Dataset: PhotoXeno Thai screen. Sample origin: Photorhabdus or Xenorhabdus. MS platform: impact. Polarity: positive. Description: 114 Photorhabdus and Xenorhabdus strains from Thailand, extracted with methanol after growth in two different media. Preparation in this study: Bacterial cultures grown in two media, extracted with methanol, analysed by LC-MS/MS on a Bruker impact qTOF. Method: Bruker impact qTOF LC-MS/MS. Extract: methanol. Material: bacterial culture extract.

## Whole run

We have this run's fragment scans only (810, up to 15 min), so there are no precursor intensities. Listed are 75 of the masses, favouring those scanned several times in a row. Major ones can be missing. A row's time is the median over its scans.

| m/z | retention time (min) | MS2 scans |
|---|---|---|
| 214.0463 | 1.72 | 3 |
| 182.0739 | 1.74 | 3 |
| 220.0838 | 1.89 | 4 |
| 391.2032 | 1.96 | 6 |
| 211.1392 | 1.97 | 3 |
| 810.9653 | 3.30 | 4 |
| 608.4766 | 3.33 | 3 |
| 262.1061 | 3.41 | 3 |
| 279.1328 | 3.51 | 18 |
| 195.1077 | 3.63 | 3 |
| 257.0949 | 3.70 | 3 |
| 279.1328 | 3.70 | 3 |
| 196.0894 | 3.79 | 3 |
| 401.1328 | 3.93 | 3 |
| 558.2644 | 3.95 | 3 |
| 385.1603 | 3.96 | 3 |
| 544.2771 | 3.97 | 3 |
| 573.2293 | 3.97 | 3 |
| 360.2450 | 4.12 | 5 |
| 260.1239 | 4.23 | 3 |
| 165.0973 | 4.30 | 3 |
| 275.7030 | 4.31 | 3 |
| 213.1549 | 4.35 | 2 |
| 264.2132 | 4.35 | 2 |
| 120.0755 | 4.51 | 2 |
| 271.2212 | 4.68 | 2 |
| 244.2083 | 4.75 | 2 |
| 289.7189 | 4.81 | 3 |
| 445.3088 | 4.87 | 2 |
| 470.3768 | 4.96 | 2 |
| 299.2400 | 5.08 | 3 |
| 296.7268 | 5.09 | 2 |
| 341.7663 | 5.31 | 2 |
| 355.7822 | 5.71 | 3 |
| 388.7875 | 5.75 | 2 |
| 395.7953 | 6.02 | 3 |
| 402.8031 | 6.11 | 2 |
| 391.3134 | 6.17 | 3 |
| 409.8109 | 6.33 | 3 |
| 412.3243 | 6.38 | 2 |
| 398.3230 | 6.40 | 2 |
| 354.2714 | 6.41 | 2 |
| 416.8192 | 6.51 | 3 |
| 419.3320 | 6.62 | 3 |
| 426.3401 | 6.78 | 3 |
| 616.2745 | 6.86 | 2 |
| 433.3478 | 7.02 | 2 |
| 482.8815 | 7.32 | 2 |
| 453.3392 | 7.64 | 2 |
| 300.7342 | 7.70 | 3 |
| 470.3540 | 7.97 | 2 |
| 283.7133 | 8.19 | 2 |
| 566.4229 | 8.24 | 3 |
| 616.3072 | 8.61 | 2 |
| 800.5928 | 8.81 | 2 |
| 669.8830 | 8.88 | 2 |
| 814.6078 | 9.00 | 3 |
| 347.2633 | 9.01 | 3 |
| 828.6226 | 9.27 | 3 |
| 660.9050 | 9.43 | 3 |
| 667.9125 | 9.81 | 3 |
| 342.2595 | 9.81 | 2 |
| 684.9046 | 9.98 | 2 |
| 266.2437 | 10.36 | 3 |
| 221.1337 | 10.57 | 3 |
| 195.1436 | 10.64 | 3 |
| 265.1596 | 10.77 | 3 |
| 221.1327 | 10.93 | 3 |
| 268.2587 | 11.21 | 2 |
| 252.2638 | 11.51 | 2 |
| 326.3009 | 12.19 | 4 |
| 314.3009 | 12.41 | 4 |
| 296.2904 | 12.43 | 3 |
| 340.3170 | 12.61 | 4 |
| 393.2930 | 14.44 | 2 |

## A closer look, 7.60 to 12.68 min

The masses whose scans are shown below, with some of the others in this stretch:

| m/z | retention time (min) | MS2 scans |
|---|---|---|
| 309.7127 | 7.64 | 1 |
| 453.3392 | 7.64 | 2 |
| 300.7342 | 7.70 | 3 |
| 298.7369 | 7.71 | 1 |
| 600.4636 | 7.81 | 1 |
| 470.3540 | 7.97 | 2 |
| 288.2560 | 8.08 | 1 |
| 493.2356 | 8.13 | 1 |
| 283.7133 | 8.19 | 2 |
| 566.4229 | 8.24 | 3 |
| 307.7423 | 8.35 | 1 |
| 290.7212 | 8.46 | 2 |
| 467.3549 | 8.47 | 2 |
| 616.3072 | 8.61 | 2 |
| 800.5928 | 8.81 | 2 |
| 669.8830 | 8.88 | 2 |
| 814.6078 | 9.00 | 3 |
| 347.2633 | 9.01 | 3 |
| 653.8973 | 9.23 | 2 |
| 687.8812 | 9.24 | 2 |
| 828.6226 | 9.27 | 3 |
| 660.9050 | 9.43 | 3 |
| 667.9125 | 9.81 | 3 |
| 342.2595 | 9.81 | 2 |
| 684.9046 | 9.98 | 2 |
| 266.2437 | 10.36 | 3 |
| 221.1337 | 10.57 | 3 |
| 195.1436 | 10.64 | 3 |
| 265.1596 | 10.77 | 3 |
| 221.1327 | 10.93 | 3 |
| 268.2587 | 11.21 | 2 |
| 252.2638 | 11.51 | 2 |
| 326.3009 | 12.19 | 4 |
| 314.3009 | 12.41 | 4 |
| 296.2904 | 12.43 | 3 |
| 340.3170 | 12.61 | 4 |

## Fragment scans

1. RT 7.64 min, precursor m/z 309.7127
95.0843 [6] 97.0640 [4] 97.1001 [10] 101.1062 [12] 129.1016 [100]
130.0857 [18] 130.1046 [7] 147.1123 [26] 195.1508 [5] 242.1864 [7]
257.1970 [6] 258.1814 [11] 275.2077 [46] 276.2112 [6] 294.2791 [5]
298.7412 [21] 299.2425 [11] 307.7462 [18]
Small ions: 101.1062 C5H13N2+, 97.1001 C7H13+.

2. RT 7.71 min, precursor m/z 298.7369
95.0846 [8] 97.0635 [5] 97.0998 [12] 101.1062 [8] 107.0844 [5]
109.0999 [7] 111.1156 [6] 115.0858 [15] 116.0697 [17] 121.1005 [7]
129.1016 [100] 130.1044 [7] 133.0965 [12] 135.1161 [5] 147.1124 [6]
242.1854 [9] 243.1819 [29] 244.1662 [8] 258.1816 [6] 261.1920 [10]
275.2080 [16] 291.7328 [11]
Small ions: 97.0998 C7H13+.

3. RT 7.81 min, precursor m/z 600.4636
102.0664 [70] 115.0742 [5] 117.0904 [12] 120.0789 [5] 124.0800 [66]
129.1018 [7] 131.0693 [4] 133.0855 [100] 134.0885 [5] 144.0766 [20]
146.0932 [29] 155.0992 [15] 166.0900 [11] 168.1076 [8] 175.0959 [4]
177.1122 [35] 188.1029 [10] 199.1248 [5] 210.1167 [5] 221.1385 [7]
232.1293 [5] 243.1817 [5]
Tentatively Polidocanol, CCCCCCCCCCCCOCCOCCOCCOCCOCCOCCOCCOCCOCCO or a related isomer (C30H62O10, [M+NH4]+).
Peak formulas, by exact mass: 115.0742: C6H11O2+; 117.0904: C6H13O2+; 131.0693: C6H11O3+; 133.0855: C6H13O3+; 175.0959: C8H15O4+; 177.1122: C8H17O4+; 221.1385: C10H21O5+

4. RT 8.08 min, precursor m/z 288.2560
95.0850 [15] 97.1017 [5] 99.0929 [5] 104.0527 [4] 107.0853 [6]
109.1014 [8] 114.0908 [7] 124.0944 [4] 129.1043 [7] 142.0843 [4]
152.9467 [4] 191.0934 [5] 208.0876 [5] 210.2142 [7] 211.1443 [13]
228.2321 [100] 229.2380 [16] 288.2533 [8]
Not annotated.

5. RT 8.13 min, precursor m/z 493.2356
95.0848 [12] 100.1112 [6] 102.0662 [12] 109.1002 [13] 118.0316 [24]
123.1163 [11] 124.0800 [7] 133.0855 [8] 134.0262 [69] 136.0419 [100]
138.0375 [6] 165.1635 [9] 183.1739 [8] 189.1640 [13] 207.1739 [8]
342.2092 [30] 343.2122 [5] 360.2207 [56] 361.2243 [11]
Small ions: 165.1635 C12H21+, 100.1112 C6H14N+.

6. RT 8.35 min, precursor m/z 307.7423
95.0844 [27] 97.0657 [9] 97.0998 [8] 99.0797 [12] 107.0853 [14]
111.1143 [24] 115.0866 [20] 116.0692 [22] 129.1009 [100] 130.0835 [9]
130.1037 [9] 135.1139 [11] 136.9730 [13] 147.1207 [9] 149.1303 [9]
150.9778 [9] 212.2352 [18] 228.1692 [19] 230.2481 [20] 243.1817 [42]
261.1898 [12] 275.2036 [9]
Small ions: 97.0998 C7H13+.

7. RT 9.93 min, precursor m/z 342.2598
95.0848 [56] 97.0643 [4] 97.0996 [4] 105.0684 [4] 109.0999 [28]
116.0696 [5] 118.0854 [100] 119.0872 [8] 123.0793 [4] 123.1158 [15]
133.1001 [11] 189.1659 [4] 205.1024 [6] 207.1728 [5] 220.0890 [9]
Composition C19H36NO4+; not identified further. Likely class: Carboxylic acids and derivatives.
Peak formulas, by exact mass: 95.0848: C7H11+; 97.0643: C6H9O+; 97.0996: C7H13+; 105.0684: C8H9+; 109.0999: C8H13+; 116.0696: C5H10NO2+; 118.0854: C5H12NO2+; 123.0793: C8H11O+; 123.1158: C9H15+; 133.1001: C10H13+; 207.1728: C14H23O+

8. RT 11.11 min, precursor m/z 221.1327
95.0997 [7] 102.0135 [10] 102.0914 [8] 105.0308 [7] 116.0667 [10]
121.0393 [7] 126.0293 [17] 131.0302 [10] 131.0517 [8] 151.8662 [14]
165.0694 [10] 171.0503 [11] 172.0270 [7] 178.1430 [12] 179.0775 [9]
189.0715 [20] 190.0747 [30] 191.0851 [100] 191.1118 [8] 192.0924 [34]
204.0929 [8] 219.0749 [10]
Ranked ion formulas (unconfirmed): C17H17+ 0.52. If C17H17+: fragments: 191.0851 C15H11+, 165.0694 C13H9+. Losses from the precursor: C4H8 to 165.0694.

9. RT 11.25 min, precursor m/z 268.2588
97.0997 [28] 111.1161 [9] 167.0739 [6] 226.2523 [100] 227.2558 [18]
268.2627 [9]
Composition C17H34NO+; not identified further.
Peak formulas, by exact mass: 97.0997: C7H13+; 111.1161: C8H15+; 226.2523: C15H32N+ (C2H2O lost); 268.2627: C17H34NO+ (precursor)
Structure candidates for C17H33NO [M+H]+, most likely first: 17% CCCCC=CCCCCCCCCCNC(C)=O (in silico); 83% other

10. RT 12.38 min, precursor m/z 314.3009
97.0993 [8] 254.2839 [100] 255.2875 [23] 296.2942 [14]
Ion C19H40NO2+, likely [M+H]+ of C19H39NO2; structure open. Likely class: Carboxylic acids and derivatives.
Peak formulas, by exact mass: 97.0993: C7H13+; 254.2839: C17H36N+ (C2H4O2 lost); 296.2942: C19H38NO+ (H2O lost)
Structure candidates for C19H39NO2 [M+H]+, most likely first: 10% CCCCCCCCCCCCCCC(O)C(C)NC(C)=O (in silico); 90% other

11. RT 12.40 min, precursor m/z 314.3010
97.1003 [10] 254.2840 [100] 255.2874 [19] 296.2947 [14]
Ion C19H40NO2+, likely [M+H]+ of C19H39NO2; structure open. Likely class: Carboxylic acids and derivatives.
Peak formulas, by exact mass: 97.1003: C7H13+; 254.2840: C17H36N+ (C2H4O2 lost); 296.2947: C19H38NO+ (H2O lost)
Structure candidates for C19H39NO2 [M+H]+, most likely first: 10% CCCCCCCCCCCCCCC(O)C(C)NC(C)=O (in silico); 90% other

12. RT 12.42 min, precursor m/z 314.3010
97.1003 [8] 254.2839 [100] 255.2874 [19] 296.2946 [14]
Ion C19H40NO2+, likely [M+H]+ of C19H39NO2; structure open. Likely class: Carboxylic acids and derivatives.
Peak formulas, by exact mass: 97.1003: C7H13+; 254.2839: C17H36N+ (C2H4O2 lost); 296.2946: C19H38NO+ (H2O lost)
Structure candidates for C19H39NO2 [M+H]+, most likely first: 10% CCCCCCCCCCCCCCC(O)C(C)NC(C)=O (in silico); 90% other

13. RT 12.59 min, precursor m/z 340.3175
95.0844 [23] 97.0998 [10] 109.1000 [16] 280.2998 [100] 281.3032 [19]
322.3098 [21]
Ion C21H42NO2+, likely [M+H]+ of C21H41NO2; structure open.
Peak formulas, by exact mass: 95.0844: C7H11+; 97.0998: C7H13+; 109.1000: C8H13+; 280.2998: C19H38N+ (C2H4O2 lost); 322.3098: C21H40NO+ (H2O lost)

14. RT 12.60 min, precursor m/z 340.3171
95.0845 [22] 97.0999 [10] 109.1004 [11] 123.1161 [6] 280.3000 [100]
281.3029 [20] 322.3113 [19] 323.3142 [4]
Ion C21H42NO2+, likely [M+H]+ of C21H41NO2; structure open.
Peak formulas, by exact mass: 95.0845: C7H11+; 97.0999: C7H13+; 109.1004: C8H13+; 123.1161: C9H15+; 280.3000: C19H38N+ (C2H4O2 lost); 322.3113: C21H40NO+ (H2O lost)

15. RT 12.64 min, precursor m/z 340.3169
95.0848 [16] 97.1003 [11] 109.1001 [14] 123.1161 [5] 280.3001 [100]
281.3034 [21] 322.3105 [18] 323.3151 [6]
Ion C21H42NO2+, likely [M+H]+ of C21H41NO2; structure open.
Peak formulas, by exact mass: 95.0848: C7H11+; 97.1003: C7H13+; 109.1001: C8H13+; 123.1161: C9H15+; 280.3001: C19H38N+ (C2H4O2 lost); 322.3105: C21H40NO+ (H2O lost)

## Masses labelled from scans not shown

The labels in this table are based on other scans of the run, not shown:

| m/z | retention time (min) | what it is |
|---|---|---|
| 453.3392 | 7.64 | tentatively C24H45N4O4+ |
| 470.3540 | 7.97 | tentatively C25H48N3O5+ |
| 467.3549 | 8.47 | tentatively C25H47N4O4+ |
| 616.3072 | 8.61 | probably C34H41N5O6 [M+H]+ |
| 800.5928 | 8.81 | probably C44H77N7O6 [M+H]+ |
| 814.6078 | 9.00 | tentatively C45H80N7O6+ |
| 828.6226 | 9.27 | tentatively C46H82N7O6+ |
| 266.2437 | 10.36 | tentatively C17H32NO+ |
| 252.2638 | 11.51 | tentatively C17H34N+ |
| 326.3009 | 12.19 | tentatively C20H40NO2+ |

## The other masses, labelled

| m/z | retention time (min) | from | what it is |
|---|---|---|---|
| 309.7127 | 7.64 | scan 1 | unlabelled |
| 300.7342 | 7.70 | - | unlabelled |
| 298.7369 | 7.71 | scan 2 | unlabelled |
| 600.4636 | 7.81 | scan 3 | tentatively Polidocanol or an isomer, C30H62O10 [M+NH4]+, usually a lab contaminant |
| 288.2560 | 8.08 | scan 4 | unlabelled |
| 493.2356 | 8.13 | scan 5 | unlabelled |
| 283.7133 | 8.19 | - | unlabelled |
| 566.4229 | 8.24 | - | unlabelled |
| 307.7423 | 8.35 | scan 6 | unlabelled |
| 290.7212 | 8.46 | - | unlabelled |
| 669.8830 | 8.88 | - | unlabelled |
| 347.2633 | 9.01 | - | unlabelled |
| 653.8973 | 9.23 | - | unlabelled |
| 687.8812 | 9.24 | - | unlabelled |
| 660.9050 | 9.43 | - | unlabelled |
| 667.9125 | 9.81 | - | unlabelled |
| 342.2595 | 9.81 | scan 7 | C19H36NO4+ |
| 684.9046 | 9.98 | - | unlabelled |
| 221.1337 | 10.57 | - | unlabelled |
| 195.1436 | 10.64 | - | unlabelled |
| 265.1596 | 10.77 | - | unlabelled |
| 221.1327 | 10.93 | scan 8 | unlabelled |
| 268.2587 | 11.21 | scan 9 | C17H34NO+ |
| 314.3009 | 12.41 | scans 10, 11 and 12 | probably C19H39NO2 [M+H]+ |
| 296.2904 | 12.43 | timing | probably [M+H-H2O]+ of the molecule that gives 314.3009 (C19H39NO2) |
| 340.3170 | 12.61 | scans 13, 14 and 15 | probably C21H41NO2 [M+H]+ |

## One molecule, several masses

- At 12.41 min, 2 masses probably come from one molecule, C19H39NO2: 314.3009 [M+H]+ and 296.2904 [M+H-H2O]+.